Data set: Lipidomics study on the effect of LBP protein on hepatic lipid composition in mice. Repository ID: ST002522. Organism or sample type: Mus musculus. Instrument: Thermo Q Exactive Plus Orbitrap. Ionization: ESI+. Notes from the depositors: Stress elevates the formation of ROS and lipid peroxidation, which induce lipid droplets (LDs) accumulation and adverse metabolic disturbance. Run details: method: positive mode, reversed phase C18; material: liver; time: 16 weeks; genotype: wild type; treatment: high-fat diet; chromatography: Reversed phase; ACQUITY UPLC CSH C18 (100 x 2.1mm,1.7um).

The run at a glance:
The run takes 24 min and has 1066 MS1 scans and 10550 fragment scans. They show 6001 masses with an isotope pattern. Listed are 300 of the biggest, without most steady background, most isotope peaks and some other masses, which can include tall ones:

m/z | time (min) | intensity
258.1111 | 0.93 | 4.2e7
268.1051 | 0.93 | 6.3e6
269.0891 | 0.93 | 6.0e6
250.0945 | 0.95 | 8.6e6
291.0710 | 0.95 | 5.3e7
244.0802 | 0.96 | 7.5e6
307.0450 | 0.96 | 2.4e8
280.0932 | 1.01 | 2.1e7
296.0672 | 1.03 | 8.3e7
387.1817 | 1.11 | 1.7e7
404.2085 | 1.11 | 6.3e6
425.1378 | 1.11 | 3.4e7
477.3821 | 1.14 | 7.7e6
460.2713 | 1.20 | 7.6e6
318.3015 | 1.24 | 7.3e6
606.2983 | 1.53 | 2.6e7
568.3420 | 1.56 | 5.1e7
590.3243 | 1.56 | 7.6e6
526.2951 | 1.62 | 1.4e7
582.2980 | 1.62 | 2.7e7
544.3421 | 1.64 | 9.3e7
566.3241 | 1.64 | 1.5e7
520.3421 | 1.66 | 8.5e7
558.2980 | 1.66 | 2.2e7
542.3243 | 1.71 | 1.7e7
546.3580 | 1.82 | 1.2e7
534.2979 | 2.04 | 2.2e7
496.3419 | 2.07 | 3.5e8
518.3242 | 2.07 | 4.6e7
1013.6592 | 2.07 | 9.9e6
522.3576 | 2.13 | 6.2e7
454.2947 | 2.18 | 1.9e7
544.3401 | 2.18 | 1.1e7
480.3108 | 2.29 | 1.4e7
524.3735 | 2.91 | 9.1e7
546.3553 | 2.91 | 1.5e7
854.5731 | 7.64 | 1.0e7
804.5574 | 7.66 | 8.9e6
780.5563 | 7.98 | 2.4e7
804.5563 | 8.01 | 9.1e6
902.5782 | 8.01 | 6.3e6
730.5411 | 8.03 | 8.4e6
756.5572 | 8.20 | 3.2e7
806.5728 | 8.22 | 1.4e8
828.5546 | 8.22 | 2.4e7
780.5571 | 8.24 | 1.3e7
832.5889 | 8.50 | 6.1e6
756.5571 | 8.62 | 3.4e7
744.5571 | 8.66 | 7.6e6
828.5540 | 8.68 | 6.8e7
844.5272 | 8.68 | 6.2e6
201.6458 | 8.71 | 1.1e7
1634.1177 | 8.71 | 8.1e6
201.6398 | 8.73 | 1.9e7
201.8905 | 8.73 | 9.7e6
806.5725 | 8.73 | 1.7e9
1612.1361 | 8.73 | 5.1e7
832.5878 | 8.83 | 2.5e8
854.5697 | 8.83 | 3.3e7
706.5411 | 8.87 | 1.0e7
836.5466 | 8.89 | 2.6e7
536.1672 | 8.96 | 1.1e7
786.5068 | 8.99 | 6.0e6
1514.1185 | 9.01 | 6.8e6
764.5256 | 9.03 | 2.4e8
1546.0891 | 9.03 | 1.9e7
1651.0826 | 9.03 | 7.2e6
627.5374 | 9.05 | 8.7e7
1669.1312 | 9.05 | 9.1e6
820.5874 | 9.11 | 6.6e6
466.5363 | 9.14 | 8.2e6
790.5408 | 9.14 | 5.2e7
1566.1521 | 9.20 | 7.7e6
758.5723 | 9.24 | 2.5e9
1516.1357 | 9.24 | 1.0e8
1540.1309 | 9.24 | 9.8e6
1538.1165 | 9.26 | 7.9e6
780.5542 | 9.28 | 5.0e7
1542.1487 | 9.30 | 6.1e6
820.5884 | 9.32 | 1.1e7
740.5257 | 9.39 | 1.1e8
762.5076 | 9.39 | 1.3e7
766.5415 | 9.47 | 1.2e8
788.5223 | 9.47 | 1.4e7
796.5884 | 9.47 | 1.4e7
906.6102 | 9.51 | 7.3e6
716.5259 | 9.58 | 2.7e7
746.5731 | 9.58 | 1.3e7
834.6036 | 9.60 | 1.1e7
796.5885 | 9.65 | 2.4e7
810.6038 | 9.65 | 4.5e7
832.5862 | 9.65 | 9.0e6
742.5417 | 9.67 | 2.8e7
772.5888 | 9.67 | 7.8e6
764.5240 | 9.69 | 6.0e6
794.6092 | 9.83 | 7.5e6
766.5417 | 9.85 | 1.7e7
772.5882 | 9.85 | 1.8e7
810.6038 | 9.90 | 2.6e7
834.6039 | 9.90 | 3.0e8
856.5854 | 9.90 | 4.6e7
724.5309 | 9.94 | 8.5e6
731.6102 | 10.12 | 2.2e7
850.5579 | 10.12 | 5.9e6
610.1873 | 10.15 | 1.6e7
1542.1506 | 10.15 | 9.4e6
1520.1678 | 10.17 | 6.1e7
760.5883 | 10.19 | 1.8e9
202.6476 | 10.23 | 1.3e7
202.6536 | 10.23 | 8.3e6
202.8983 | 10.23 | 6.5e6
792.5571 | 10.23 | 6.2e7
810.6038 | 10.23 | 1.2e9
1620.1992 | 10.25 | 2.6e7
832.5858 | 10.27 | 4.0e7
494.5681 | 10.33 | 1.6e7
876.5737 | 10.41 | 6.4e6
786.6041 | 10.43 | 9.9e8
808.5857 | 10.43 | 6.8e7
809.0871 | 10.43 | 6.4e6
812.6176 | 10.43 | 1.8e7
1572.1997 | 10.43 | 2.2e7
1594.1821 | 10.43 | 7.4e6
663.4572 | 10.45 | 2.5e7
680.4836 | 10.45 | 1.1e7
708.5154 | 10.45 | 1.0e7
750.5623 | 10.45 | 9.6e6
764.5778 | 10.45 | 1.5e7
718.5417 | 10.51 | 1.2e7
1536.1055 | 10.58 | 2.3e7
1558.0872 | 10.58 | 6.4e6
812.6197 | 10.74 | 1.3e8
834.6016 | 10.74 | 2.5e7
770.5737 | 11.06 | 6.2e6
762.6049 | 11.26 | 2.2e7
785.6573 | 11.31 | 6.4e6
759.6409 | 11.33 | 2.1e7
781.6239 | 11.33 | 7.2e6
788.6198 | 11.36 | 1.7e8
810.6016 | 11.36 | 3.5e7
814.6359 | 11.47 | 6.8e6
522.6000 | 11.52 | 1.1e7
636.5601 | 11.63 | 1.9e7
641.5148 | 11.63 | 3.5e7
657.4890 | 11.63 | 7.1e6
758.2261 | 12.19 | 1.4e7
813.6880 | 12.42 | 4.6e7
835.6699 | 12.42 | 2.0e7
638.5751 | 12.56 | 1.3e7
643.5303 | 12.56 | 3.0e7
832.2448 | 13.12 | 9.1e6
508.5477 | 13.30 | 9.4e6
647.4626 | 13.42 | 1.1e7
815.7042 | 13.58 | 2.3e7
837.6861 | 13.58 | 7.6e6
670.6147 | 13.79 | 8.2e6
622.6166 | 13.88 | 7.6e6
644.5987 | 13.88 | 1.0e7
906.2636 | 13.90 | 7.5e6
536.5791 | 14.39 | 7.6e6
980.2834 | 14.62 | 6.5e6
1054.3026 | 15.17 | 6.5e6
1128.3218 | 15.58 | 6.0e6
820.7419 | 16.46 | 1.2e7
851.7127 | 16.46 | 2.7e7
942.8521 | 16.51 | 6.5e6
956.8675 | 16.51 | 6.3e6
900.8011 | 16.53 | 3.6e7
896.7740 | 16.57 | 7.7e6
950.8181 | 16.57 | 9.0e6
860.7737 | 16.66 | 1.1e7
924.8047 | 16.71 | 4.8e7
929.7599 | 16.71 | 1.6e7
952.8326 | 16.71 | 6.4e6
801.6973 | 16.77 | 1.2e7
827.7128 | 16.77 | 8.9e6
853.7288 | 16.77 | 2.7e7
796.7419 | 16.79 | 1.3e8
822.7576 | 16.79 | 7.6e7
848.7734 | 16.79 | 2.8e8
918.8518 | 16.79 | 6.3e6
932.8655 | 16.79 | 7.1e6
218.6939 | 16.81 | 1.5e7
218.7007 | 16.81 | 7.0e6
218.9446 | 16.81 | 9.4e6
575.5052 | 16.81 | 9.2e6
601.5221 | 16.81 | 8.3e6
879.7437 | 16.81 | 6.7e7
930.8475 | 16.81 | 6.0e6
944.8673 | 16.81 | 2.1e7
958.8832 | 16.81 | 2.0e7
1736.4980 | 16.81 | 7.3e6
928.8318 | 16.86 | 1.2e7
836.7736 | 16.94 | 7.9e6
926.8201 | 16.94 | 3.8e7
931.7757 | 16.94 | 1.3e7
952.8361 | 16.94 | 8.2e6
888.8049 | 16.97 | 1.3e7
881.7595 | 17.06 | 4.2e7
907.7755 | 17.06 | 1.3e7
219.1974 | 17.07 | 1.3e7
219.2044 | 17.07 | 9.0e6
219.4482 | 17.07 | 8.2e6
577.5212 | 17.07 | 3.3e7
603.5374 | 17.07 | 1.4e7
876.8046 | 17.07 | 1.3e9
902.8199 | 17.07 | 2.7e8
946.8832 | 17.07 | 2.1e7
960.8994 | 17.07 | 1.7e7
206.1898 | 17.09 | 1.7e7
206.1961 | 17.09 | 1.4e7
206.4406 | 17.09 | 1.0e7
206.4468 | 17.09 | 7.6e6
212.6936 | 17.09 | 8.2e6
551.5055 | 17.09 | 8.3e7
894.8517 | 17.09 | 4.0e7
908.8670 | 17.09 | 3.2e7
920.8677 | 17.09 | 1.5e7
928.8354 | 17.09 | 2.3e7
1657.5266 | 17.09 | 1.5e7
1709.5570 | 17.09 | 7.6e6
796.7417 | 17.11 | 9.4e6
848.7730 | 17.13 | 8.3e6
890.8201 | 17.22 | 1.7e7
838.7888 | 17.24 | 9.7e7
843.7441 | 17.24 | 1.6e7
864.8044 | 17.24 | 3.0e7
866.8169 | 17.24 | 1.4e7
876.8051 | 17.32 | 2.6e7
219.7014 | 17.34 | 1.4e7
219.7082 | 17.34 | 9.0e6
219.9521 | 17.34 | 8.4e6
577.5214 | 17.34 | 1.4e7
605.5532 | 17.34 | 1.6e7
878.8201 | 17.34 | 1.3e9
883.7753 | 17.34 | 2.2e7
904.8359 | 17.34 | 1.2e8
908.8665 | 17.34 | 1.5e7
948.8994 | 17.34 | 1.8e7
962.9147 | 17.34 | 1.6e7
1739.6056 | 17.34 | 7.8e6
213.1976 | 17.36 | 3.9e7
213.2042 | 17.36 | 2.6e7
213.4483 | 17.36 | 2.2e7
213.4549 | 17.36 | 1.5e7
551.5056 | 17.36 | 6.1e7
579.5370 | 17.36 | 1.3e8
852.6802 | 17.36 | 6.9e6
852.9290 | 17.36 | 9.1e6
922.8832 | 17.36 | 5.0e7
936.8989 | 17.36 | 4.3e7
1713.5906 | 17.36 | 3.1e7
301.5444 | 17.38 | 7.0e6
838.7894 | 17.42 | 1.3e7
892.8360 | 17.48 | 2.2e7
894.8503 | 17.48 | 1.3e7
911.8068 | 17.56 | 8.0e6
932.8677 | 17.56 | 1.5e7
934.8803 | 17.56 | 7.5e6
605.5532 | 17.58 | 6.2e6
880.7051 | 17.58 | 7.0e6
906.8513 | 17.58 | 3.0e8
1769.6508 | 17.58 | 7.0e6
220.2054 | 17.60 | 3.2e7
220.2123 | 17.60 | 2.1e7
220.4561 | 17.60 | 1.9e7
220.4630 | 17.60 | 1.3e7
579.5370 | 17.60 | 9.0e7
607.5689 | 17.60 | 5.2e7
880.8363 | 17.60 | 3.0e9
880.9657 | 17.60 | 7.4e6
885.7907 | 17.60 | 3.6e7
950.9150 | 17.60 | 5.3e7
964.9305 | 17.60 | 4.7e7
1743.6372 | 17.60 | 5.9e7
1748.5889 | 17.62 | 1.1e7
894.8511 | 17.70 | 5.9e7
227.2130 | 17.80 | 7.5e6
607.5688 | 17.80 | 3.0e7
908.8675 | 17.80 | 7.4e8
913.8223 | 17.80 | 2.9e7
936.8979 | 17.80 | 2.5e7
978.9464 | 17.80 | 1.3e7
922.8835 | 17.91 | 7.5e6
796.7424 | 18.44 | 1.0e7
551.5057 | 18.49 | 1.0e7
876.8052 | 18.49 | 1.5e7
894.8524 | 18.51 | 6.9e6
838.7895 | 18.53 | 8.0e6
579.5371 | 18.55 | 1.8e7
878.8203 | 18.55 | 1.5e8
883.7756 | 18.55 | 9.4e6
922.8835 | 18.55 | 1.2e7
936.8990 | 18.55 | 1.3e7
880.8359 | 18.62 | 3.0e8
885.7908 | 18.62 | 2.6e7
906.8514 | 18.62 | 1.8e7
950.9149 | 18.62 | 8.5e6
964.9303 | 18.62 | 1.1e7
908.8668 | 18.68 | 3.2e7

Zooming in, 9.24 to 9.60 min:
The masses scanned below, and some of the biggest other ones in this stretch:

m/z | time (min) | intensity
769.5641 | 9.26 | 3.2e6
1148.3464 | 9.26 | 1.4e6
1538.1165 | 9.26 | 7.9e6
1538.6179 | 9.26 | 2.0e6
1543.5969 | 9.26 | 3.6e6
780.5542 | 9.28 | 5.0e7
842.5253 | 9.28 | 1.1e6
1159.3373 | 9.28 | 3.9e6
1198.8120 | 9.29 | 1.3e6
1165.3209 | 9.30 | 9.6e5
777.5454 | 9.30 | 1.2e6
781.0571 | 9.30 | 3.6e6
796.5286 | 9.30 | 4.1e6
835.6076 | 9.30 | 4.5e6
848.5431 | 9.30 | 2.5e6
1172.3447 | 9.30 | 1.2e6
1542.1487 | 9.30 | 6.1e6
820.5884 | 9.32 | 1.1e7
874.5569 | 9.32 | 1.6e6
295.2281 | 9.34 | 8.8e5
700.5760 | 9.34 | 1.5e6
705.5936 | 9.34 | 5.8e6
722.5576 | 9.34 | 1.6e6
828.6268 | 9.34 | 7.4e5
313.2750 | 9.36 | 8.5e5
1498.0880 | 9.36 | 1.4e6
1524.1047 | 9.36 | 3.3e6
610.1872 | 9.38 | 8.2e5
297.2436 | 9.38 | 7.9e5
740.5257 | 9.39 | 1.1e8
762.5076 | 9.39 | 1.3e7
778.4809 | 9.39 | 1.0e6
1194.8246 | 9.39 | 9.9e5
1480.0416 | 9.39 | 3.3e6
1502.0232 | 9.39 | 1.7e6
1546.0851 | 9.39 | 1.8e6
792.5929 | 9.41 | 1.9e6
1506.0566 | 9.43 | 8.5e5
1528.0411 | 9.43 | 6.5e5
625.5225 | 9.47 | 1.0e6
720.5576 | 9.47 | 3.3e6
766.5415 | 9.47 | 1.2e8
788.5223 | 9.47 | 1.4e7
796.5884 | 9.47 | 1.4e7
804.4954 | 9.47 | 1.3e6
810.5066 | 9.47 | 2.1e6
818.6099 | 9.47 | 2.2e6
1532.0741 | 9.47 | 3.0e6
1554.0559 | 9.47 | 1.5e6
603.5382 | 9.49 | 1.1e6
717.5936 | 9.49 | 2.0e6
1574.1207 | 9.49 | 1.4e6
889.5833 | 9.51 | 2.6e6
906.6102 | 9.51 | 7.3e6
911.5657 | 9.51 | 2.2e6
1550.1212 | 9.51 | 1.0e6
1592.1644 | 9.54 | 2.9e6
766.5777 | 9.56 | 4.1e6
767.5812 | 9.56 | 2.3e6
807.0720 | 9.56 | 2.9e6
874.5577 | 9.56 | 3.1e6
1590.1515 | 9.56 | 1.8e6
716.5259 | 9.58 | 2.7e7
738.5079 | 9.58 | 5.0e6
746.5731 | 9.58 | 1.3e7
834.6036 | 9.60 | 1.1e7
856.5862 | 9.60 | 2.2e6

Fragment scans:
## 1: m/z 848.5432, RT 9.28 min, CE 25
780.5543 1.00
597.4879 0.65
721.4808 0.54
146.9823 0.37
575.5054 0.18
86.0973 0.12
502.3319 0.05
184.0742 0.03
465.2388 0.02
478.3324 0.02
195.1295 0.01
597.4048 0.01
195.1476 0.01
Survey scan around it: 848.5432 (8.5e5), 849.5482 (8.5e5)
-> Best ion formula, uncertain: C45H80NNaO10P+. This ion alone may not settle the call.

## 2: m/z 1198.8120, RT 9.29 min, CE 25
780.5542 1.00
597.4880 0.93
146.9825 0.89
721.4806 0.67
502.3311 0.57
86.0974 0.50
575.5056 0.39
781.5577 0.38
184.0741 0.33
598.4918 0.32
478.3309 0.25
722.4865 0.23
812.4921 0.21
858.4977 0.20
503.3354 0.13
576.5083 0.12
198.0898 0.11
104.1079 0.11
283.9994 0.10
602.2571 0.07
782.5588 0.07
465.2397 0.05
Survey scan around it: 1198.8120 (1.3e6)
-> Fragments with one fitting formula: 104.1079 C5H14NO+, 86.0974 C5H12N+. Formula: undetermined. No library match.

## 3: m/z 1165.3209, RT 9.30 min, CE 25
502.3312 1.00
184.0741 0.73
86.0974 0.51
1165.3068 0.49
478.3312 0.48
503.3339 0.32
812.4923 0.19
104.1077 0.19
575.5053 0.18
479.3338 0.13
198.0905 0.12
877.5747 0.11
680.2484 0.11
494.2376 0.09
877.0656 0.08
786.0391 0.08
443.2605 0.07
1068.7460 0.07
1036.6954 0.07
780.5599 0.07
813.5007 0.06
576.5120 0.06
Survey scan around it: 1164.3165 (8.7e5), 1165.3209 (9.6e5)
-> Fragments with one fitting formula: 104.1077 C5H14NO+, 86.0974 C5H12N+. Possible markers: 104.1077 (choline). Formula: undetermined. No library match.

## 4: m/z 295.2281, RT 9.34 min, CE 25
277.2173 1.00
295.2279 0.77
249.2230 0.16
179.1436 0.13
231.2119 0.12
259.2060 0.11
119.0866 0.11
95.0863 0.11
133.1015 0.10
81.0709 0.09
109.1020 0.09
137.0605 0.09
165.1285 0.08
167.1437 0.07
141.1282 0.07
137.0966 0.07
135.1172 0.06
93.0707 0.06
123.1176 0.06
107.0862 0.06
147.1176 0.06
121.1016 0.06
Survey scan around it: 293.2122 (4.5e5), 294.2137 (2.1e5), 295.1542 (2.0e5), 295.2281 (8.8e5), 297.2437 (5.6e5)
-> Likely formula C18H30O3 ([M+H]+, ion C18H31O3+).

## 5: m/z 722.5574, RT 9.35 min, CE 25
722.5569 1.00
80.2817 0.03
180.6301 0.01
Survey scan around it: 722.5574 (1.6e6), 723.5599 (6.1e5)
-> Ion formula C40H77NNaO8+; adduct and structure open. This ion alone may not settle the call.

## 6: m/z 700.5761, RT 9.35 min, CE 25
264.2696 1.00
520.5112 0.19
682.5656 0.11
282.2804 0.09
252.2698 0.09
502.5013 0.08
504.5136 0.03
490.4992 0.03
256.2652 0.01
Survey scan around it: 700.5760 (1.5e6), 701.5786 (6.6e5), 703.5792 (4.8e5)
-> HexCer 18:1;O2/16:0, C40H77NO8, [M+H]+; hexosylceramide by its class-specific fragments. Double-bond positions are not determined.
Assigned peaks: m/z 252.2698 C17H34N+; m/z 282.2804 C18H36NO+; m/z 502.5013 C34H64NO+; m/z 520.5112 C34H66NO2+; m/z 682.5656 C40H76NO7+ (H2O lost)

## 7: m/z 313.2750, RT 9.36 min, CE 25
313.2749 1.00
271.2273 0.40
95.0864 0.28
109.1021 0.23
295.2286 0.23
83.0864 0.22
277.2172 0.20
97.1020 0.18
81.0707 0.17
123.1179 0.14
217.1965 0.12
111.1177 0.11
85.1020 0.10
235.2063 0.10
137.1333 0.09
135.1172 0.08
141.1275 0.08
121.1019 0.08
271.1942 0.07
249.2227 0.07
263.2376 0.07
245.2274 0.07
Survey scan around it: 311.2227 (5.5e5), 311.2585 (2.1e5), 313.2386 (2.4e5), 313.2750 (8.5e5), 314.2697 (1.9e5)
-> Ion formula C19H37O3+; adduct and structure open. May be an in-source fragment.
Assigned peaks: m/z 81.0707 C6H9+; m/z 83.0864 C6H11+; m/z 85.1020 C6H13+; m/z 95.0864 C7H11+; m/z 97.1020 C7H13+; m/z 109.1021 C8H13+; m/z 111.1177 C8H15+; m/z 121.1019 C9H13+; m/z 123.1179 C9H15+; m/z 135.1172 C10H15+; m/z 137.1333 C10H17+; m/z 217.1965 C16H25+; m/z 245.2274 C18H29+; m/z 249.2227 C17H29O+; m/z 313.2749 C19H37O3+ precursor

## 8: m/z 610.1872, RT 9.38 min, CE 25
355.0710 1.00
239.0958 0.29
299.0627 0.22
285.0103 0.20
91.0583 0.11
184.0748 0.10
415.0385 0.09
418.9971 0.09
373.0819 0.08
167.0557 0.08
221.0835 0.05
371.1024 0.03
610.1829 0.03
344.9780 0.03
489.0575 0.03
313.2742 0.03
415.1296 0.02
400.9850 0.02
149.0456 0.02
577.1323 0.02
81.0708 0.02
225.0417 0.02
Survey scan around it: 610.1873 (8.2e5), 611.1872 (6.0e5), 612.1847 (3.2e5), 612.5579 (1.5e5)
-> Reads as siloxane background ion.

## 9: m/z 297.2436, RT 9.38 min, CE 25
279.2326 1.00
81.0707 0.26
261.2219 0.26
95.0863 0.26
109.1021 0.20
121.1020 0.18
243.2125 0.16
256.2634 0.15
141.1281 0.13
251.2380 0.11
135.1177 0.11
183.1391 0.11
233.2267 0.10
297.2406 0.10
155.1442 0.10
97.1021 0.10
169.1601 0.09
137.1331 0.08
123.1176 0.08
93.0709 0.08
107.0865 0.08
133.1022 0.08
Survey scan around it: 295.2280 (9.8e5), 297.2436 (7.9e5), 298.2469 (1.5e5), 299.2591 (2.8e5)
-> Ion formula C18H33O3+; adduct and structure open.

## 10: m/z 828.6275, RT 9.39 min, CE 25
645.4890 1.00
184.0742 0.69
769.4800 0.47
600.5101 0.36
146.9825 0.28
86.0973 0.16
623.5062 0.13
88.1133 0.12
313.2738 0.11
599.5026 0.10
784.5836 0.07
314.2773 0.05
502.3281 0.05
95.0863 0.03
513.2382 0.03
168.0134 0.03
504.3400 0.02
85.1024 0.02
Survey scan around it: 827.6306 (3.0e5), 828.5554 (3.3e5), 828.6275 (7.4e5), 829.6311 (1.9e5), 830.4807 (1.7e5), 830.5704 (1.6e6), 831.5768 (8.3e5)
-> Fragments with one fitting formula: 88.1133 C5H14N+, 86.0973 C5H12N+. Formula: undetermined. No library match.

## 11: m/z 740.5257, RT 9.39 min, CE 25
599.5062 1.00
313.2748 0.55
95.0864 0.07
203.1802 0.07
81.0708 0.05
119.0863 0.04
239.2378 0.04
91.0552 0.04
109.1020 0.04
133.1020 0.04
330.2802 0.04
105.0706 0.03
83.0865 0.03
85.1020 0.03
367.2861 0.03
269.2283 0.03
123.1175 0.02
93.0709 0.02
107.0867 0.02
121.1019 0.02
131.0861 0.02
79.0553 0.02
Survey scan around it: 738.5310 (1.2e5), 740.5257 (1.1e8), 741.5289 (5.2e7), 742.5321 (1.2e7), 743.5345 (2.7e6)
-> phosphatidylethanolamine; PE 36:4; C41H74NO8P; [M+H]+.
Assigned peaks: m/z 81.0708 C6H9+; m/z 95.0864 C7H11+; m/z 119.0863 C9H11+; m/z 203.1802 C15H23+; m/z 599.5062 C39H67O4+

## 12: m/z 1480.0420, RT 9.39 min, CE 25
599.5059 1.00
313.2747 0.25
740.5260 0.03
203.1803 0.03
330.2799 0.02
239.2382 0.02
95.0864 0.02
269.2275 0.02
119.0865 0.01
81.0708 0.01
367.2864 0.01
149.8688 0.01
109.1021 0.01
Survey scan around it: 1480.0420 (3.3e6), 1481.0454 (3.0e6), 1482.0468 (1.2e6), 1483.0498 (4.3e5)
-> Appears at about the same time as scan 11, and together they fit one molecule, C41H74NO8P, as [M+H]+ there and [2M+H]+ here. That would make the ion C82H149N2O16P2+.

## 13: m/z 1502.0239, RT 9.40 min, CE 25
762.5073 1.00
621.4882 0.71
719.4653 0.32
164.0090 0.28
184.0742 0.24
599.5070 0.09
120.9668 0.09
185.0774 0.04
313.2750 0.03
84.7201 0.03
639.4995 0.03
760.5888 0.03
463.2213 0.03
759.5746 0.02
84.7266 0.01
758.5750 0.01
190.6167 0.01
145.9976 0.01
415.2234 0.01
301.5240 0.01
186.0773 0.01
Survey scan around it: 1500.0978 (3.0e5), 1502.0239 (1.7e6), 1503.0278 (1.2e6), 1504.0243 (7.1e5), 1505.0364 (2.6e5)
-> Comes out with scan 11, and the two masses fit one molecule, C41H74NO8P, as [M+H]+ there and [2M+Na]+ here. So this ion is probably C82H148N2NaO16P2+.

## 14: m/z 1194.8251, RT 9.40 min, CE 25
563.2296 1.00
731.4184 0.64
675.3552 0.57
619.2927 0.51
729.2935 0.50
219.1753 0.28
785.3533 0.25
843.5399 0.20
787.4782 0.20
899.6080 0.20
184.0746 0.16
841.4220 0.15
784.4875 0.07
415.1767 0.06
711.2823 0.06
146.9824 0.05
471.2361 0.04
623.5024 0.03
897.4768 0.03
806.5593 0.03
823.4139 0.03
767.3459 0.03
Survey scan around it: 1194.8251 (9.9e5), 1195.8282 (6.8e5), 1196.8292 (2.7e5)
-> Best ion formula, uncertain: C73H112NO12+.

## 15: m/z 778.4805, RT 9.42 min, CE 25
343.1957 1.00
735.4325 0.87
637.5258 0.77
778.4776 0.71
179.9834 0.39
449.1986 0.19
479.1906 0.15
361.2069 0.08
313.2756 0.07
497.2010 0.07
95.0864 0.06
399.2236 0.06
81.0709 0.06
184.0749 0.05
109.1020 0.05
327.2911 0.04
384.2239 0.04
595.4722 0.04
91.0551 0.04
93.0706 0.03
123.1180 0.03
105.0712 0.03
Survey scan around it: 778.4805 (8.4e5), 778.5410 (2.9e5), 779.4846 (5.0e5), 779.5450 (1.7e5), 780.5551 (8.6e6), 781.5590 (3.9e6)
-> Appears at about the same time as scan 11, and the two masses fit one molecule, C41H74NO8P, as [M+H]+ there and [M+K]+ here. From this scan alone: Fragments with one fitting formula: 95.0864 C7H11+, 81.0709 C6H9+. Formula: undetermined. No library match.

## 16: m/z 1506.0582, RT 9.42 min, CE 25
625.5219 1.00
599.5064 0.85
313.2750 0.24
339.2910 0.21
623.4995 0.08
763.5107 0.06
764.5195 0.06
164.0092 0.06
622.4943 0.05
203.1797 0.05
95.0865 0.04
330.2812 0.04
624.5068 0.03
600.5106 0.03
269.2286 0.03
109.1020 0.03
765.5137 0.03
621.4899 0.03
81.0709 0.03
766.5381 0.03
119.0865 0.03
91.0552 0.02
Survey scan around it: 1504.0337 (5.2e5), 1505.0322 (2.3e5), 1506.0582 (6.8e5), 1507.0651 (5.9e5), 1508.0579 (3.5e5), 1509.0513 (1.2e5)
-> Ion formula C82H152N2NaO16P2+; adduct and structure open. This ion alone may not settle the call. Some main peaks are unassigned, so the spectrum may be mixed.

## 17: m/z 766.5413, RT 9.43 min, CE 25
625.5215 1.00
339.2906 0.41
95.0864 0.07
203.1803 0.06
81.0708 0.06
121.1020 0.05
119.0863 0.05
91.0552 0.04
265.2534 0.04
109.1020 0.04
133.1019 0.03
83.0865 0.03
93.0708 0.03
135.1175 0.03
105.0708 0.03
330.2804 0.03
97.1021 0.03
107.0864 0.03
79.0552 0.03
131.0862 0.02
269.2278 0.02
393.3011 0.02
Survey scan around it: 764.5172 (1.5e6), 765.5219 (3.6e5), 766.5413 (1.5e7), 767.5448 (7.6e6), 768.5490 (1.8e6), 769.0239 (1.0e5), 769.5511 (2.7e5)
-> Fragments are those of a phosphatidylethanolamine. Mass fits PE 38:5, C43H76NO8P, as [M+H]+.
Assigned peaks: m/z 81.0708 C6H9+; m/z 91.0552 C7H7+; m/z 95.0864 C7H11+; m/z 119.0863 C9H11+; m/z 121.1020 C9H13+; m/z 203.1803 C15H23+

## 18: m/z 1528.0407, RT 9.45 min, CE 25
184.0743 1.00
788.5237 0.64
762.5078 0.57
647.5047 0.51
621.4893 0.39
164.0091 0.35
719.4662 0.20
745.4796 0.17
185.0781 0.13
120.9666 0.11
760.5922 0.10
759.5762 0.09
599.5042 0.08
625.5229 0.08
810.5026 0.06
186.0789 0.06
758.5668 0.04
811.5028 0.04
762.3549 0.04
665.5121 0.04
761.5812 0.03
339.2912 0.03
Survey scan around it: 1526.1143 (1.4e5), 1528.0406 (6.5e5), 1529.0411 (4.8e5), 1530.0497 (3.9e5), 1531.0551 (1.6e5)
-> Best ion formula, uncertain: C86H149N2O16P2+. This ion alone may not settle the call. Some main peaks are unassigned, so the spectrum may be mixed.

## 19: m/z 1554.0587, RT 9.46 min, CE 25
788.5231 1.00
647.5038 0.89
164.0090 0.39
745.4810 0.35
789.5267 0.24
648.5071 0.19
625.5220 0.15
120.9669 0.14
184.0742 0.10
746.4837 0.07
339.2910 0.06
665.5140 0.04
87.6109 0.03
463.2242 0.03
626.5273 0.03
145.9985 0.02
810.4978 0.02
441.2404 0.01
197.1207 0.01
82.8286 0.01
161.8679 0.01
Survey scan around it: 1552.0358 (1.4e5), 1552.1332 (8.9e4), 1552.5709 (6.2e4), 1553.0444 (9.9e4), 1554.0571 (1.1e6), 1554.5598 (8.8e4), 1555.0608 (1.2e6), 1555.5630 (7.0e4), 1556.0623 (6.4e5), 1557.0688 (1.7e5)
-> Appears at about the same time as scan 17, and the two masses fit one molecule, C43H76NO8P, as [M+H]+ there and [2M+Na]+ here. So this ion is probably C86H152N2NaO16P2+.

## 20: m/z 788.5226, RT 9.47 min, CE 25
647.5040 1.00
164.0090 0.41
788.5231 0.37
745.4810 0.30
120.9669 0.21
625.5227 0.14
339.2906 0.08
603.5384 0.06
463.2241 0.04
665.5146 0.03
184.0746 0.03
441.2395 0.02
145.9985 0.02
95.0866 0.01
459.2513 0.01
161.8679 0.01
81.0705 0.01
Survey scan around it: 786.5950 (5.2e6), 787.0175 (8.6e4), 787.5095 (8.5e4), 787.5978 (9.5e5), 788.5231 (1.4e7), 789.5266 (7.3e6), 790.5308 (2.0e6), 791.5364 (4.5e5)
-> Comes out with scan 17, and the two masses fit one molecule, C43H76NO8P, as [M+H]+ there and [M+Na]+ here. That would make the ion C43H76NNaO8P+.

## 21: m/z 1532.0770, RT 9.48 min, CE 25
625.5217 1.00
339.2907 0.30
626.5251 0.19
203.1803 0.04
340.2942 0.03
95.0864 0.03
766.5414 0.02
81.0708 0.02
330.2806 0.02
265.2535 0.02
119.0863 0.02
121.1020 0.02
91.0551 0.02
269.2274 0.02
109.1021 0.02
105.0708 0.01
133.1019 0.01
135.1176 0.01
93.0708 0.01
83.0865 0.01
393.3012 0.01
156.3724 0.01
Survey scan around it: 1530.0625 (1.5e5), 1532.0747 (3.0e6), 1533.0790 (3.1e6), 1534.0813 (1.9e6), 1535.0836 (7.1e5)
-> Comes out with scan 17, and the two masses fit one molecule, C43H76NO8P, as [M+H]+ there and [2M+H]+ here. That would make the ion C86H153N2O16P2+.

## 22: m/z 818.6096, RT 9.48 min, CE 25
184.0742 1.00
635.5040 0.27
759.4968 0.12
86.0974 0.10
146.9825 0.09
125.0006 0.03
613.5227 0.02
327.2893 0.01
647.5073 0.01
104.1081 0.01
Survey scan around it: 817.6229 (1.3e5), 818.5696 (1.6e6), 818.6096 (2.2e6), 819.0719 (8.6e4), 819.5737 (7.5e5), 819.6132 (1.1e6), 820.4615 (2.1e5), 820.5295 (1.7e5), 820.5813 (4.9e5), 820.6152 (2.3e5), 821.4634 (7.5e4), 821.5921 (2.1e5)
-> Likely formula C48H84NO7P ([M+H]+, ion C48H85NO7P+).
Assigned peaks: m/z 86.0974 C5H12N+; m/z 184.0742 C5H15NO4P+; m/z 635.5040 C35H72O7P+

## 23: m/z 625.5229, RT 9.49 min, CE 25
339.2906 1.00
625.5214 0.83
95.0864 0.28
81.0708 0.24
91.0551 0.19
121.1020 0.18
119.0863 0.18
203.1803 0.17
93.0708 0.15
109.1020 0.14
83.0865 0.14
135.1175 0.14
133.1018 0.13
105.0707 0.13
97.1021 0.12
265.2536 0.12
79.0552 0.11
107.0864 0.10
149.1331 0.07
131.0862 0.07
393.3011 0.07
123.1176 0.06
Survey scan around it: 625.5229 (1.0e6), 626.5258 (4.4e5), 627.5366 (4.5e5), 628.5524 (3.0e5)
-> Ion formula C41H69O4+; adduct and structure open.
Assigned peaks: m/z 79.0552 C6H7+; m/z 81.0708 C6H9+; m/z 83.0865 C6H11+; m/z 91.0551 C7H7+; m/z 93.0708 C7H9+; m/z 95.0864 C7H11+; m/z 97.1021 C7H13+; m/z 105.0707 C8H9+; m/z 107.0864 C8H11+; m/z 109.1020 C8H13+; m/z 119.0863 C9H11+; m/z 121.1020 C9H13+; m/z 123.1176 C9H15+; m/z 131.0862 C10H11+; m/z 133.1018 C10H13+; m/z 135.1175 C10H15+; m/z 149.1331 C11H17+; m/z 203.1803 C15H23+; m/z 625.5214 C41H69O4+ precursor

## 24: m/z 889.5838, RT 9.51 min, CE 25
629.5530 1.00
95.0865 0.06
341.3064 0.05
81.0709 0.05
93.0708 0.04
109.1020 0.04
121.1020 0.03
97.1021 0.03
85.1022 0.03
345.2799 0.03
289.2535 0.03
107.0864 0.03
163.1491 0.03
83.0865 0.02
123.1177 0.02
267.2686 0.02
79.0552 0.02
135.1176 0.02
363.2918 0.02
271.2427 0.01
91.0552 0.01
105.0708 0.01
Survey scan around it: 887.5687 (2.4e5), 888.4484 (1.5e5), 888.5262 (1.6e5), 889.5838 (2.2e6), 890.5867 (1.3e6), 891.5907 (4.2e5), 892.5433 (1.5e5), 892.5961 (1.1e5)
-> A weak lead: PI 38:3, C47H85O13P, [M+H]+.
Assigned peaks: m/z 81.0709 C6H9+; m/z 93.0708 C7H9+; m/z 95.0865 C7H11+; m/z 341.3064 C21H41O3+; m/z 629.5530 C41H73O4+

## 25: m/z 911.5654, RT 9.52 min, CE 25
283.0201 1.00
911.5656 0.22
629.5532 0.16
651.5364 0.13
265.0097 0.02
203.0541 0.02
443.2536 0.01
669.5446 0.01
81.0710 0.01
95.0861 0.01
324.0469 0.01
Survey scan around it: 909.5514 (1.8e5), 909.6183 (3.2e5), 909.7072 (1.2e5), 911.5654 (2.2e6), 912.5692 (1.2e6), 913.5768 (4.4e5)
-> Comes out with scan 24, and the two masses fit one molecule, C47H85O13P, as [M+H]+ there and [M+Na]+ here. Lipid PI 38:3 (C47H85O13P, [M+Na]+); chains and positions are not fixed.
Assigned peaks: m/z 283.0201 C6H13NaO9P+; m/z 911.5656 C47H85NaO13P+ precursor

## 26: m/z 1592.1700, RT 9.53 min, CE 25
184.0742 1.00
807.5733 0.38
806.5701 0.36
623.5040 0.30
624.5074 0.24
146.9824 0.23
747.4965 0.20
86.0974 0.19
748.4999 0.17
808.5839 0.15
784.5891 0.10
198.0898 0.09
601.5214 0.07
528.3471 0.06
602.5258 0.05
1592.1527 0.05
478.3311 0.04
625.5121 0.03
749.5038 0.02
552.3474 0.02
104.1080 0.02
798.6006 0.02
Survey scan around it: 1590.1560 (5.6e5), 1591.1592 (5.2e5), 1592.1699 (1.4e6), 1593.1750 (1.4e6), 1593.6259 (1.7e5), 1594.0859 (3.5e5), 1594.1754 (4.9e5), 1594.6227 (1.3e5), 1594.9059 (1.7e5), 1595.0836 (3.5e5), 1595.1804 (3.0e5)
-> Best ion formula, uncertain: C90H165N2O16P2+. This ion alone may not settle the call. Some main peaks are unassigned, so the spectrum may be mixed.

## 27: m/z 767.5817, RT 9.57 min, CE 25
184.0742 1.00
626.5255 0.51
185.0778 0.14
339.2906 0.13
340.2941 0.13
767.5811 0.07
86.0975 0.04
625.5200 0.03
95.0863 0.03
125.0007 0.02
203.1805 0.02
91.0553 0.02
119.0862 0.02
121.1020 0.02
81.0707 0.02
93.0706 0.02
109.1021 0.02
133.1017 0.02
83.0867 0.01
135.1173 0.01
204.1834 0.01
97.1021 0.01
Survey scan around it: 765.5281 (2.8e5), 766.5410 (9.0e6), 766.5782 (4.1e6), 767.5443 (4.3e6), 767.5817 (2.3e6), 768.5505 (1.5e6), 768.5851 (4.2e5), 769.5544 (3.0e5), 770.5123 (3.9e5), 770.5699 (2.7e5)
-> Best ion formula, uncertain: C44H81NO7P+. What was isolated is the M+1 isotope of that ion. The spectrum may be mixed.

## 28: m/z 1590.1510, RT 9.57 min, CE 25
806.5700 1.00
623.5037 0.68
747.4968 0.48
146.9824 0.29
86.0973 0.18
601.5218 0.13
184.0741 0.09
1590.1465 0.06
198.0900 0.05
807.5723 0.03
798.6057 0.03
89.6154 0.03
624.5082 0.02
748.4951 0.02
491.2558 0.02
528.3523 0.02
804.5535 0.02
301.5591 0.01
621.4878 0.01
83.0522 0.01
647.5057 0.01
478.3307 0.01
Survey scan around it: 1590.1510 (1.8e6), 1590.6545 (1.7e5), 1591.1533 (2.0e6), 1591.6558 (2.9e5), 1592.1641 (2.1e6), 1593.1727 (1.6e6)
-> Best ion formula, uncertain: C88H164N2NaO16P2+. This ion alone may not settle the call. Some main peaks are unassigned, so the spectrum may be mixed.

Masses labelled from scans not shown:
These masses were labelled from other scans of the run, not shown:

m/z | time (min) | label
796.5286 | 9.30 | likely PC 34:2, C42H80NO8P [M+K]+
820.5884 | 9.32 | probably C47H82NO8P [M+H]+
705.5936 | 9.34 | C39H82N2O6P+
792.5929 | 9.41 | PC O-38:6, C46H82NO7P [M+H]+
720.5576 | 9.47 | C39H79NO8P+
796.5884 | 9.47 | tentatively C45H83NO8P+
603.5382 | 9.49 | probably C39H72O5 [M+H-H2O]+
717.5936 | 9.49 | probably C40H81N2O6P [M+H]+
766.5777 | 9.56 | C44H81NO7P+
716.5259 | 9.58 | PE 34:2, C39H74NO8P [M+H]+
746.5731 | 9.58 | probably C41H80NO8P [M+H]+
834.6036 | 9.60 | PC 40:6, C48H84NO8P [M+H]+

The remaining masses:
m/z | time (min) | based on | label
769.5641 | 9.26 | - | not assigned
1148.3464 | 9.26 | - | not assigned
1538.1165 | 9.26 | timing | probably [2M+Na]+ of the molecule that gives 796.5286 (likely PC 34:2)
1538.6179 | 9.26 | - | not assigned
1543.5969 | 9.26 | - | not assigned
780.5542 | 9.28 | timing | probably [M+Na]+ of the molecule that gives 796.5286 (likely PC 34:2)
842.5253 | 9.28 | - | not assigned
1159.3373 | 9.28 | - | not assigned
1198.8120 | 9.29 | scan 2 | not assigned
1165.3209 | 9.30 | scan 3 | not assigned
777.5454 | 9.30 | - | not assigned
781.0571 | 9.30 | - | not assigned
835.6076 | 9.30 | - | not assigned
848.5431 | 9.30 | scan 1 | tentatively C45H80NNaO10P+
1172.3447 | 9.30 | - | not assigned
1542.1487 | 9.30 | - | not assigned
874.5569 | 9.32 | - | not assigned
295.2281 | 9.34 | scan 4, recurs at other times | probably C18H30O3 [M+H]+ (perhaps background, or a peak's tail)
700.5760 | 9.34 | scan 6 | HexCer 18:1;O2/16:0, C40H77NO8 [M+H]+
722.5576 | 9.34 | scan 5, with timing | probably [M+Na]+ of the molecule that gives 700.5760 (HexCer 18:1;O2/16:0)
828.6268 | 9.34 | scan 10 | not assigned
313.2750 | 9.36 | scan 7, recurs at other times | C19H37O3+ (perhaps background, or a peak's tail)
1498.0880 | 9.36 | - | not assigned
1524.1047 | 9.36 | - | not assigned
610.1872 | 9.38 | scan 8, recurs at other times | probably a siloxane background ion (perhaps background, or a peak's tail)
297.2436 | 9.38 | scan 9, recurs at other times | probably C18H33O3+ (perhaps background, or a peak's tail)
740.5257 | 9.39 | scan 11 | PE 36:4, C41H74NO8P [M+H]+
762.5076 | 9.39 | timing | probably [M+Na]+ of the molecule that gives 740.5257 (PE 36:4)
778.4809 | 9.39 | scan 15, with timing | probably [M+K]+ of the molecule that gives 740.5257 (PE 36:4)
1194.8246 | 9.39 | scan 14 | tentatively C73H112NO12+
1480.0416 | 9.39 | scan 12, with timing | probably [2M+H]+ of the molecule that gives 740.5257 (PE 36:4)
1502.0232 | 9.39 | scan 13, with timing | probably [2M+Na]+ of the molecule that gives 740.5257 (PE 36:4)
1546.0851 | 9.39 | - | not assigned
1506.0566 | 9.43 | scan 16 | probably C82H152N2NaO16P2+ (the spectrum may be mixed)
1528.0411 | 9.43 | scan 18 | tentatively C86H149N2O16P2+ (the spectrum may be mixed)
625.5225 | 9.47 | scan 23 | C41H69O4+
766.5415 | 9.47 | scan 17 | PE 38:5, C43H76NO8P [M+H]+
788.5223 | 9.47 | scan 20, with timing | probably [M+Na]+ of the molecule that gives 766.5415 (PE 38:5)
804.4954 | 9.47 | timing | probably [M+K]+ of the molecule that gives 766.5415 (PE 38:5)
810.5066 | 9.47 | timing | probably [M+2Na-H]+ of the molecule that gives 766.5415 (PE 38:5)
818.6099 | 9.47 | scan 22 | probably C48H84NO7P [M+H]+
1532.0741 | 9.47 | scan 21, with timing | probably [2M+H]+ of the molecule that gives 766.5415 (PE 38:5)
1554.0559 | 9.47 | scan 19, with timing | probably [2M+Na]+ of the molecule that gives 766.5415 (PE 38:5)
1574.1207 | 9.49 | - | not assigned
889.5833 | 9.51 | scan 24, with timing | probably [M+H]+ of the molecule that gives 911.5657 (PI 38:3)
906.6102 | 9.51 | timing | probably [M+NH4]+ of the molecule that gives 911.5657 (PI 38:3)
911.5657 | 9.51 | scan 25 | PI 38:3, C47H85O13P [M+Na]+
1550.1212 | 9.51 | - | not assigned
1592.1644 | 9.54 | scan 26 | tentatively C90H165N2O16P2+ (the spectrum may be mixed)
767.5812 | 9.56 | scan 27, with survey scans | probably an isotope peak of 766.5777
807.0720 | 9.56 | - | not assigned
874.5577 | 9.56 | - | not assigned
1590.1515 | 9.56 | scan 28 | tentatively C88H164N2NaO16P2+ (the spectrum may be mixed)
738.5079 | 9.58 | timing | probably [M+Na]+ of the molecule that gives 716.5259 (PE 34:2)
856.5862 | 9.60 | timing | probably [M+Na]+ of the molecule that gives 834.6036 (PC 40:6)

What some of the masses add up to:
- At 9.30 min, 3 masses probably come from one molecule, likely PC 34:2 (C42H80NO8P): 796.5286 [M+K]+, 780.5542 [M+Na]+ and 1538.1165 [2M+Na]+.
- At 9.34 min, 2 masses probably come from one molecule, HexCer 18:1;O2/16:0 (C40H77NO8): 700.5760 [M+H]+ and 722.5576 [M+Na]+.
- At 9.39 min, 5 masses probably come from one molecule, PE 36:4 (C41H74NO8P): 740.5257 [M+H]+, 762.5076 [M+Na]+, 778.4809 [M+K]+, 1480.0416 [2M+H]+ and 1502.0232 [2M+Na]+.
- At 9.47 min, 6 masses probably come from one molecule, PE 38:5 (C43H76NO8P): 766.5415 [M+H]+, 788.5223 [M+Na]+, 804.4954 [M+K]+, 810.5066 [M+2Na-H]+, 1532.0741 [2M+H]+ and 1554.0559 [2M+Na]+.
- At 9.51 min, 3 masses probably come from one molecule, PI 38:3 (C47H85O13P): 911.5657 [M+Na]+, 889.5833 [M+H]+ and 906.6102 [M+NH4]+.
- At 9.58 min, 2 masses probably come from one molecule, PE 34:2 (C39H74NO8P): 716.5259 [M+H]+ and 738.5079 [M+Na]+.
- At 9.60 min, 2 masses probably come from one molecule, PC 40:6 (C48H84NO8P): 834.6036 [M+H]+ and 856.5862 [M+Na]+.